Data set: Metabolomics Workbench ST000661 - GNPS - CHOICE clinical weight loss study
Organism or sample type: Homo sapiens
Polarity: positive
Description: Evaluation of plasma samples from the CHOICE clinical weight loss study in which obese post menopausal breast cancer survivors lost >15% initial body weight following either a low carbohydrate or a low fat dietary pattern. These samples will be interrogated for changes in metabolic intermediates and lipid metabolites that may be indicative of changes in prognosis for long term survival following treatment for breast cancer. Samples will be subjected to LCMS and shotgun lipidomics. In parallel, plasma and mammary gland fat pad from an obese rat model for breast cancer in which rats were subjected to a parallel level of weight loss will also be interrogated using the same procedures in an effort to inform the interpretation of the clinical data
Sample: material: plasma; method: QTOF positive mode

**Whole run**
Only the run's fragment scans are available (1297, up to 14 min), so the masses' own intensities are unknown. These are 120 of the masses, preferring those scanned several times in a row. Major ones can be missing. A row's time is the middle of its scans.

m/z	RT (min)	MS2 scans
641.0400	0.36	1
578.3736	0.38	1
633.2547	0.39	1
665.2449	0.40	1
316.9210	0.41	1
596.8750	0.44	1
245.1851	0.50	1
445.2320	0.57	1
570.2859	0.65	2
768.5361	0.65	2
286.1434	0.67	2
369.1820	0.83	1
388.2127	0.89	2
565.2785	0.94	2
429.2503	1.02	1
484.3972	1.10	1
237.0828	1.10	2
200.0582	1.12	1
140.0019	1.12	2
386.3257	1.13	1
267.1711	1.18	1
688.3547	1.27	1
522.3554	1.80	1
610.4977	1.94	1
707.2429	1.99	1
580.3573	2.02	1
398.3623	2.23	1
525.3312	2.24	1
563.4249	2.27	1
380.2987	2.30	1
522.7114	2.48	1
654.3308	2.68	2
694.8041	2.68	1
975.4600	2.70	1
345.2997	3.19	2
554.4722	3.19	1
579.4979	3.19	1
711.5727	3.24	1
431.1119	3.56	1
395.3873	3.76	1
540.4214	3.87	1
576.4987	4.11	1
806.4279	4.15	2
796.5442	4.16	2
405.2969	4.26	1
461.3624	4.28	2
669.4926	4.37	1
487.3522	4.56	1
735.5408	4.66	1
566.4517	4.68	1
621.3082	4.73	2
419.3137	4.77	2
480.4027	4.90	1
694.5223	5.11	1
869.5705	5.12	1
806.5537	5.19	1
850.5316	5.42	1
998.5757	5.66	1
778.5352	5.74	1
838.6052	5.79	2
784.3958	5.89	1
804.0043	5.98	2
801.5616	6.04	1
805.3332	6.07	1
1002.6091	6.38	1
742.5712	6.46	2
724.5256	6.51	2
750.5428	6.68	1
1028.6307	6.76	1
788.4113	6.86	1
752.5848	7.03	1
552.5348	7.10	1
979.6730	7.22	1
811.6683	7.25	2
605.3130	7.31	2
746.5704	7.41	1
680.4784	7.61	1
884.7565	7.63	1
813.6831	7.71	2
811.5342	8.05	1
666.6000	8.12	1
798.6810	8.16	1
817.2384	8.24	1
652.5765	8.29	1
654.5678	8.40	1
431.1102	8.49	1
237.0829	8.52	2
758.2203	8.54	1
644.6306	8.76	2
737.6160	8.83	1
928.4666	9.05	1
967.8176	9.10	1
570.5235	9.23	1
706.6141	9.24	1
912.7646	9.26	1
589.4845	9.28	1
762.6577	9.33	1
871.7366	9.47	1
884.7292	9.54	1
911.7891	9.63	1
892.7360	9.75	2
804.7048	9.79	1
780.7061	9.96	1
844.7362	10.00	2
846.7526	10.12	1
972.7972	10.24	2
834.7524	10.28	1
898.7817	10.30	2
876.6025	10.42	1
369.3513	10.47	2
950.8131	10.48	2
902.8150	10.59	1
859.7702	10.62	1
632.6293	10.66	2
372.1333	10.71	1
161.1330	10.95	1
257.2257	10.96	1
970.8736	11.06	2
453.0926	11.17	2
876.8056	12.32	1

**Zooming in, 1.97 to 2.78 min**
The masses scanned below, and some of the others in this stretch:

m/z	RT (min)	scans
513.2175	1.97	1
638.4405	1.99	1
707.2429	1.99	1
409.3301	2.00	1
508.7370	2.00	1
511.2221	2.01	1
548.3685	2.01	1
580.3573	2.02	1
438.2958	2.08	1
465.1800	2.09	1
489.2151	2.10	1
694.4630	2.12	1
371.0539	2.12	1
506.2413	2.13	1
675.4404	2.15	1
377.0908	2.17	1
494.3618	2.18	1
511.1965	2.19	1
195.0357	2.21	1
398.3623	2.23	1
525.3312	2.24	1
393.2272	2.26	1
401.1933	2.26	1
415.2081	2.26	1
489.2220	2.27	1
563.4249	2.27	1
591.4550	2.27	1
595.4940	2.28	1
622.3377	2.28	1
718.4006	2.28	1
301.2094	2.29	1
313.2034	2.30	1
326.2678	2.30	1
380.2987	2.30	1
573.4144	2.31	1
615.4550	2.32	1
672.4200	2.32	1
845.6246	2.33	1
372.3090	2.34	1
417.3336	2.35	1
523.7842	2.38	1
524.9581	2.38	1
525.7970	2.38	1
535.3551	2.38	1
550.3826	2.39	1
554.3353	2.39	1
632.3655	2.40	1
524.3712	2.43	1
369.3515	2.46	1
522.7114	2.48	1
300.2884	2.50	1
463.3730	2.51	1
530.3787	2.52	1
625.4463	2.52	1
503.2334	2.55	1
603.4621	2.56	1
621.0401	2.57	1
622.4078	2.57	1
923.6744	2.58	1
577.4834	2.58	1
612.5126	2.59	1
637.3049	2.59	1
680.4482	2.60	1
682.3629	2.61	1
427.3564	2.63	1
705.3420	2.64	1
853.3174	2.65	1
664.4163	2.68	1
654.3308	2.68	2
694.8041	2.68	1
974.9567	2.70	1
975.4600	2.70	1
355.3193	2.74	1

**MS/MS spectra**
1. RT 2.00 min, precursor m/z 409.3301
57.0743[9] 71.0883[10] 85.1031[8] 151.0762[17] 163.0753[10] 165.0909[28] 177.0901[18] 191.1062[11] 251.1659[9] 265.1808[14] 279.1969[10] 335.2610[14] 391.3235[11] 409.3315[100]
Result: Ion formula probably C25H45O4+. This scan alone may not settle the call.

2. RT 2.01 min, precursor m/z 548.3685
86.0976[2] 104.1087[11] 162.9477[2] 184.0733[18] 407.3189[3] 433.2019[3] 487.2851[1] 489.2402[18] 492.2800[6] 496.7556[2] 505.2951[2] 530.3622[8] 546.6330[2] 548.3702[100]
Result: LPC 20:2, C28H54NO7P, [M+H]+; lysophosphatidylcholine by its class-specific fragments.
Assigned peaks: 548.3702: C28H55NO7P+ (precursor); 530.3622: C28H53NO6P+; 407.3189: C25H43O4+; 184.0733: C5H15NO4P+; 86.0976: C5H12N+

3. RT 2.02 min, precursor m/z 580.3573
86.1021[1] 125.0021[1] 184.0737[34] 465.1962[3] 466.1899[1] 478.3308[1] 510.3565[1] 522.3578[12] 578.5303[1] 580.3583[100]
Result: Tentative formulas, best first: C28H55NO9P+, score 0.11. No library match.

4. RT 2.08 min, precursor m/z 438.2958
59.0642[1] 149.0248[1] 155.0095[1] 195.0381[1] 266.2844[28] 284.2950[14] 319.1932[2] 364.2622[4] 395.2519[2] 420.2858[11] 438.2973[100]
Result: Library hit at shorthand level: LPE O-16:1 | C21H44NO6P | [M+H]+. Belongs to ether lysophosphatidylethanolamine.
Assigned peaks: 438.2973: C21H45NO6P+ (precursor); 420.2858: C21H43NO5P+; 364.2622: C18H39NO4P+; 284.2950: C18H38NO+; 266.2844: C18H36N+

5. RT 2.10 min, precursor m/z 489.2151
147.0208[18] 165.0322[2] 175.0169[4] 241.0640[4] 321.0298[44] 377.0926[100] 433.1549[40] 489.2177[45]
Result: Ion formula probably C23H39O7P2+. This ion alone may not settle the call. Estimated probability 0.77.
Assigned peaks: 489.2177: C23H39O7P2+ (precursor); 433.1549: C19H31O7P2+; 377.0926: C15H23O7P2+; 321.0298: C11H15O7P2+; 175.0169: C6H8O4P+; 147.0208: C5H8O3P+

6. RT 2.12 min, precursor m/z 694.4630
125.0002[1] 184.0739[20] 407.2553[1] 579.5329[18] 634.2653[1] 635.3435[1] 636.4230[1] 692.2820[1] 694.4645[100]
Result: Ion formula probably C35H69NO10P+. Estimated probability 0.58.
Assigned peaks: 694.4645: C35H69NO10P+ (precursor); 636.4230: C32H63NO9P+; 184.0739: C5H15NO4P+; 125.0002: C2H6O4P+

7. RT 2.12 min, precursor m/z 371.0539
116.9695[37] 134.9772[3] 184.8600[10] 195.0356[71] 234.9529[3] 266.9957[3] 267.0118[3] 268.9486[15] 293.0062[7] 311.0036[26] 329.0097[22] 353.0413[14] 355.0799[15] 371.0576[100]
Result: Likely metal adduct ion. This scan alone may not settle the call. Estimated probability 0.75.

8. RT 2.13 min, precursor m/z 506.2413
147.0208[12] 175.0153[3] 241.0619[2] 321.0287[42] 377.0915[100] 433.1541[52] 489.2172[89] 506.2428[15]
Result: Likely formula C23H38O7P2 ([M+NH4]+, ion C23H42NO7P2+). Estimated probability 0.81.
Chance of each structure for C23H38O7P2 [M+NH4]+: CC(C)(C)c1cc(C(C)(C)C)c(OP2OCC3(CO2)COP(=O)(O)OC3)c(C(C)(C)C)c1 (in silico): 0.18; not listed: 0.82
Assigned peaks: 506.2428: C23H42NO7P2+ (precursor); 489.2172: C23H39O7P2+; 433.1541: C19H31O7P2+; 377.0915: C15H23O7P2+; 321.0287: C11H15O7P2+; 147.0208: C5H8O3P+

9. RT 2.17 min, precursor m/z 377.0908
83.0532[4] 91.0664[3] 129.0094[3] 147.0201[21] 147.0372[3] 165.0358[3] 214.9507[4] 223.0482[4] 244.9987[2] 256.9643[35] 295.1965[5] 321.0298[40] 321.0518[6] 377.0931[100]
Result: Likely iron adduct ion: FeC17H23NO5+. Estimated probability 0.82.

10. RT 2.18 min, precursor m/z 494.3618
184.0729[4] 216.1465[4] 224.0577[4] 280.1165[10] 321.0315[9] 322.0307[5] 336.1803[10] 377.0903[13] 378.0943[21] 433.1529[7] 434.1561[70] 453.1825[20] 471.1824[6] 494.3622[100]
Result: Ion formula probably C25H53NO6P+. Much of the strong signal is not assigned to this ion.

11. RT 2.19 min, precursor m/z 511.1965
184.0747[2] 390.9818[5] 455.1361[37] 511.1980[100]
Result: Comes out with scan 8, and the two masses fit one molecule, C23H38O7P2, as [M+NH4]+ there and [M+Na]+ here. So this ion is probably C23H38NaO7P2+.
Assigned peaks: 511.1980: C23H38NaO7P2+ (precursor); 455.1361: C19H30NaO7P2+

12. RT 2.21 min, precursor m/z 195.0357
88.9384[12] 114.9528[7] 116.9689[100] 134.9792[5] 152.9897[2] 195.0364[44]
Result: Likely inorganic or metal-containing ion. Estimated probability 0.80.

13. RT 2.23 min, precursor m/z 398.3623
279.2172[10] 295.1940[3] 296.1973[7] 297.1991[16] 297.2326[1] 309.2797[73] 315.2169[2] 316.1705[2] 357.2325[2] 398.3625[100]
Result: The ion is C24H48NO3+. Estimated probability 0.96. Likely class: Fatty Acyls.
Chance of each structure for C24H48NO3 [M]+: CCCCCCCCC=CCCCCCCCC(=O)OCC[N+](C)(C)CCO: 0.15; not listed: 0.85
Assigned peaks: 398.3625: C24H48NO3+ (precursor); 309.2797: C20H37O2+

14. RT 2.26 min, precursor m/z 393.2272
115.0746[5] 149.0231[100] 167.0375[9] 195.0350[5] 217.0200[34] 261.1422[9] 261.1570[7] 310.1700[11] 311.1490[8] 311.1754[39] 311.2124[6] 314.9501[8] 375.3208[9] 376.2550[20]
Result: Ion formula probably C22H33O6+.

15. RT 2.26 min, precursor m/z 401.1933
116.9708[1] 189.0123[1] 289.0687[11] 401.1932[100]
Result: The ion is C21H30NaO6+. Estimated probability 0.90.
Assigned peaks: 401.1932: C21H30NaO6+ (precursor); 289.0687: C13H14NaO6+

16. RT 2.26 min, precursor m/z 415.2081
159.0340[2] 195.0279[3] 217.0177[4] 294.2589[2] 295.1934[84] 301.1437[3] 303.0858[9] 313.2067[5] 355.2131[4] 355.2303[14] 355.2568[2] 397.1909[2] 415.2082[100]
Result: Ion formula probably C22H32NaO6+. This ion alone may not settle the call.

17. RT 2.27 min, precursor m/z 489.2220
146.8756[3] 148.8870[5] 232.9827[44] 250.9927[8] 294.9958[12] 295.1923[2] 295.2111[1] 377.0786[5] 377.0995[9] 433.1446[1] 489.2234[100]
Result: Tentative formulas, best first: C21H39NaO9P+, score 0.40. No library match.

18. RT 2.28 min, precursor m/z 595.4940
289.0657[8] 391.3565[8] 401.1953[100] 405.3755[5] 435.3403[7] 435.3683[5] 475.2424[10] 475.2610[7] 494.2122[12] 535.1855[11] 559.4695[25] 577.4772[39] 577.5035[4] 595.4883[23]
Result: The ion is C36H67O6+. This scan alone may not settle the call.

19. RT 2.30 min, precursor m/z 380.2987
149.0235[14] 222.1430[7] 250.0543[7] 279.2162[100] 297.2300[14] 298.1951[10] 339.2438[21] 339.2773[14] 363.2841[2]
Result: Tentative formulas, best first: C19H42NO6+, score 0.23. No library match.

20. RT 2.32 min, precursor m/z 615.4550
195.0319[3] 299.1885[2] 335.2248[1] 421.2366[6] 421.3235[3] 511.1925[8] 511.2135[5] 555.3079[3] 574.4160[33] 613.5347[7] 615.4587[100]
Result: Ion formula probably C36H64NaO6+. This ion alone may not settle the call.

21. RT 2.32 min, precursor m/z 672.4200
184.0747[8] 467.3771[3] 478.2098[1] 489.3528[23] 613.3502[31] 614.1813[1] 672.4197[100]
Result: Ion formula probably C33H64NNaO9P+. Estimated probability 0.65.
Assigned peaks: 672.4197: C33H64NNaO9P+ (precursor); 613.3502: C30H55NaO9P+; 489.3528: C30H50O3P+

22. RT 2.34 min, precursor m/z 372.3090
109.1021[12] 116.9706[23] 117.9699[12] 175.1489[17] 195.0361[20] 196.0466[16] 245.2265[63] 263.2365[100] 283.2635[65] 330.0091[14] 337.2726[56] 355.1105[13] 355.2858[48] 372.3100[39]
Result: [M+NH4]+ of MG 18:2, C21H38O4. Estimated probability 0.92.
Assigned peaks: 372.3100: C21H42NO4+ (precursor); 355.2858: C21H39O4+; 337.2726: C21H37O3+; 283.2635: C18H35O2+; 263.2365: C18H31O+; 245.2265: C18H29+; 175.1489: C13H19+; 109.1021: C8H13+

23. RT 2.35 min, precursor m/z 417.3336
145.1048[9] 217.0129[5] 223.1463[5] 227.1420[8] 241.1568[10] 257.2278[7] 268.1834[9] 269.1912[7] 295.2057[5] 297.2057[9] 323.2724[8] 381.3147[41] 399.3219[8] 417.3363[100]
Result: Ion formula probably C27H45O3+.

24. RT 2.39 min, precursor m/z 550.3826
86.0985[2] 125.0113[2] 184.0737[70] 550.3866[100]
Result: [M+H]+ of LPC 20:1, C28H56NO7P. Estimated probability 0.98.
Assigned peaks: 550.3866: C28H57NO7P+ (precursor); 184.0737: C5H15NO4P+

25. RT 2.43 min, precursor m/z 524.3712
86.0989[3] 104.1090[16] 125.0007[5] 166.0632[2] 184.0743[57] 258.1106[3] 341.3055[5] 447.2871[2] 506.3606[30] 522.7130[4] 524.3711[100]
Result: [M+H]+ of LPC 18:0, C26H54NO7P; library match, given at the level the spectrum supports. Branching and the place of the chain on the backbone are not determined. Belongs to lysophosphatidylcholine.
Assigned peaks: 524.3711: C26H55NO7P+ (precursor); 506.3606: C26H53NO6P+; 447.2871: C23H44O6P+; 341.3055: C21H41O3+; 258.1106: C8H21NO6P+; 184.0743: C5H15NO4P+; 166.0632: C5H13NO3P+; 125.0007: C2H6O4P+

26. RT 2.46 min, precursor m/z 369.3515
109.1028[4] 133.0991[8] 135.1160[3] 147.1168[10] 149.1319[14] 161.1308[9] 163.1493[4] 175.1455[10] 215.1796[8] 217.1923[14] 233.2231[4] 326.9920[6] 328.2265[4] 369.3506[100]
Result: The ion is C27H45+.

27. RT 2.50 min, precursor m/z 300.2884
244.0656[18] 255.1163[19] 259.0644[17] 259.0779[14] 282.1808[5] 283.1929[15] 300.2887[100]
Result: The ion is C18H38NO2+.

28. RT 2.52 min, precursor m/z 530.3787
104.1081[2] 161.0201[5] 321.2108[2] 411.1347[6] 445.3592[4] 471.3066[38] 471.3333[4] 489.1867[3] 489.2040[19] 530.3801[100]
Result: Losses from the precursor: C3H9N to 471.3066. Fragments with one fitting formula: 104.1081 C5H14NO+. Formula: undetermined. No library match.

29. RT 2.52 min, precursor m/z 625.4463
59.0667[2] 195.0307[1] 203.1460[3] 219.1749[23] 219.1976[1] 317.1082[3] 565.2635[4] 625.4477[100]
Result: Ion formula probably C39H61O6+. Estimated probability 0.66.
Chance of each structure for C39H60O6 [M+H]+: CC(=O)OC(C)C(Cc1cc(C(C)(C)C)c(O)c(C(C)(C)C)c1)(Cc1cc(C(C)(C)C)c(O)c(C(C)(C)C)c1)C(C)OC(C)=O: 0.16; CC(C)(COC(=O)CCc1cc(C(C)(C)C)c(O)c(C(C)(C)C)c1)COC(=O)CCc1cc(C(C)(C)C)c(O)c(C(C)(C)C)c1: 0.06; not listed: 0.78
Assigned peaks: 625.4477: C39H61O6+ (precursor); 219.1749: C15H23O+

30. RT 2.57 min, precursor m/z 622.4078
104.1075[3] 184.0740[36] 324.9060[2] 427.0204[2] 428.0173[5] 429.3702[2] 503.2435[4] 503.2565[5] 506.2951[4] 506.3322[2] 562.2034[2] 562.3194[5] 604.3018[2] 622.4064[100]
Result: A weak lead: PC 23:1;O, C31H60NO9P, [M+H]+. Estimated probability 0.51.
Assigned peaks: 622.4064: C31H61NO9P+ (precursor); 184.0740: C5H15NO4P+; 104.1075: C5H14NO+

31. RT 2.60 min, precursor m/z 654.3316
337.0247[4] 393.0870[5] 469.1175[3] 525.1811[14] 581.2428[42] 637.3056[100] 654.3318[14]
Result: [M+NH4]+ of C33H50O8P2; best candidate, uncertain: CC(C)(C)c1ccc(OP2(=O)OCC3(CO2)COP(=O)(Oc2ccc(C(C)(C)C)cc2C(C)(C)C)OC3)c(C(C)(C)C)c1. Estimated probability 0.63.
Chance of each structure for C33H50O8P2 [M+NH4]+: CC(C)(C)c1ccc(OP2(=O)OCC3(CO2)COP(=O)(Oc2ccc(C(C)(C)C)cc2C(C)(C)C)OC3)c(C(C)(C)C)c1: 0.63; not listed: 0.37
Assigned peaks: 654.3318: C33H54NO8P2+ (precursor); 637.3056: C33H51O8P2+; 581.2428: C29H43O8P2+; 525.1811: C25H35O8P2+; 393.0870: C15H23O8P2+

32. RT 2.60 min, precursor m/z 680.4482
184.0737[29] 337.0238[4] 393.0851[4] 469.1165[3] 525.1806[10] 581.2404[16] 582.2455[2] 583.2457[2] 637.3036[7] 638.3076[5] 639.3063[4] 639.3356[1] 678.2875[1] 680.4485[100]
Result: Ion formula probably C34H67NO10P+.

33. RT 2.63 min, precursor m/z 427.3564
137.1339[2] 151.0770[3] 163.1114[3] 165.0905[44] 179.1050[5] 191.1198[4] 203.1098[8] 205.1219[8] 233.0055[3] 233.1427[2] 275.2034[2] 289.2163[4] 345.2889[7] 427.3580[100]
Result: Likely formula C29H46O2 ([M+H]+, ion C29H47O2+). Estimated probability 0.87. Likely class: Prenol lipids.
Chance of each structure for C29H46O2 [M+H]+: CC(C)=CCCC(C)=CCCC(C)CCCC1(C)CCc2c(C)c(O)c(C)c(C)c2O1: 0.29; Cc1c(C)c2c(c(C)c1O)CCC(C)(CCCC(C)CC=CC(C)C=CCC(C)C)O2: 0.09; CC(C)=CCCC(C)CCCC(C)=CCCC1(C)CCc2c(C)c(O)c(C)c(C)c2O1 (in silico): 0.03; not listed: 0.59
Assigned peaks: 427.3580: C29H47O2+ (precursor); 289.2163: C19H29O2+; 205.1219: C13H17O2+; 165.0905: C10H13O2+; 163.1114: C11H15O+

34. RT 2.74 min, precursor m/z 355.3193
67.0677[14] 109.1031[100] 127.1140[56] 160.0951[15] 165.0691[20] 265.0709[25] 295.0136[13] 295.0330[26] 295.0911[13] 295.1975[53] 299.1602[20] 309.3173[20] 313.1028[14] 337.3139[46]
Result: Ion formula probably C22H43O3+.

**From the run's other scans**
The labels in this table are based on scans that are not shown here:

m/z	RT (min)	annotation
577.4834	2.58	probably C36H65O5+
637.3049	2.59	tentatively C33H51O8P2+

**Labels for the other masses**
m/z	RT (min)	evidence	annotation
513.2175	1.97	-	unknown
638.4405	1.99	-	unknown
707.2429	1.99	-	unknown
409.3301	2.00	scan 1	tentatively C25H45O4+
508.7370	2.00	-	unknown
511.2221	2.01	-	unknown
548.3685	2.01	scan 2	LPC 20:2, C28H54NO7P [M+H]+
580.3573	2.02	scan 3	unknown
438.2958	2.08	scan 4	putatively LPE O-16:1, C21H44NO6P [M+H]+
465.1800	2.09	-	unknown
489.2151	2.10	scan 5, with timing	probably [M+H]+ of the molecule that gives 506.2413 (C23H38O7P2)
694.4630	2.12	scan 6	tentatively C35H69NO10P+
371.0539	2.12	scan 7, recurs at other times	probably a metal adduct ion (perhaps background, or a peak's tail)
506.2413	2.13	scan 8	probably C23H38O7P2 [M+NH4]+
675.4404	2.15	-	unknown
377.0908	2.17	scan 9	probably an iron adduct ion
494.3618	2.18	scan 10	tentatively C25H53NO6P+ (the spectrum may be mixed)
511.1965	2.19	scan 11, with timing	probably [M+Na]+ of the molecule that gives 506.2413 (C23H38O7P2)
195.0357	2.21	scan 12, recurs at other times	probably an inorganic or metal-containing ion (perhaps background, or a peak's tail)
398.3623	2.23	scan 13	C24H48NO3+
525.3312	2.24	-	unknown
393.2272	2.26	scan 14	tentatively C22H33O6+
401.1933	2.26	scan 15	C21H30NaO6+
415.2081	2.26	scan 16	tentatively C22H32NaO6+
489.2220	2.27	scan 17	unknown
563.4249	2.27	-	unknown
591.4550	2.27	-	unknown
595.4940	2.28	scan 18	probably C36H67O6+
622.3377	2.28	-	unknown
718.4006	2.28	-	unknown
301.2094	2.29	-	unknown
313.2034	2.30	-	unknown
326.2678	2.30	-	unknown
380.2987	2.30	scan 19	unknown
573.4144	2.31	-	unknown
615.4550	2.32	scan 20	tentatively C36H64NaO6+
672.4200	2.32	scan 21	tentatively C33H64NNaO9P+
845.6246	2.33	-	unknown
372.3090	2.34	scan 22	MG 18:2, C21H38O4 [M+NH4]+
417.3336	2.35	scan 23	tentatively C27H45O3+
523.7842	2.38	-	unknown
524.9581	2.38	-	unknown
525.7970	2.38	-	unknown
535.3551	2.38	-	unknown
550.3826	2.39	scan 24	LPC 20:1, C28H56NO7P [M+H]+
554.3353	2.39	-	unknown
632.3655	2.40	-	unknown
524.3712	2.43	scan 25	putatively LPC 18:0, C26H54NO7P [M+H]+
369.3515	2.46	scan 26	probably C27H45+
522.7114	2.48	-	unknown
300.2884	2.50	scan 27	probably C18H38NO2+
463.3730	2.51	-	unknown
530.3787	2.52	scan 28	unknown
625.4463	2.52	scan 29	tentatively C39H61O6+
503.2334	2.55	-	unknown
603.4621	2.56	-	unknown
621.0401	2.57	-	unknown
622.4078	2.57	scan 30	tentatively PC 23:1;O, C31H60NO9P [M+H]+
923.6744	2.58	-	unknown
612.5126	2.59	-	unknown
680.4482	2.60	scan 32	tentatively C34H67NO10P+
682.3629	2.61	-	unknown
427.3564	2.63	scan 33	probably C29H46O2 [M+H]+
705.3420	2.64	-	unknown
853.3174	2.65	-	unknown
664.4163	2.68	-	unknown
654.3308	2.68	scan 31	tentatively CC(C)(C)c1ccc(OP2(=O)OCC3(CO2)COP(=O)(Oc2ccc(C(C)(C)C)cc2C(C)(C)C)OC3)c(C(C)(C)C)c1, C33H50O8P2 [M+NH4]+, usually a lab contaminant
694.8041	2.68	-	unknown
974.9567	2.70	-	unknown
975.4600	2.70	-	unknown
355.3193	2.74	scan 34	tentatively C22H43O3+

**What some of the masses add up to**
- At 2.13 min, 3 masses probably come from one molecule, C23H38O7P2: 506.2413 [M+NH4]+, 489.2151 [M+H]+ and 511.1965 [M+Na]+.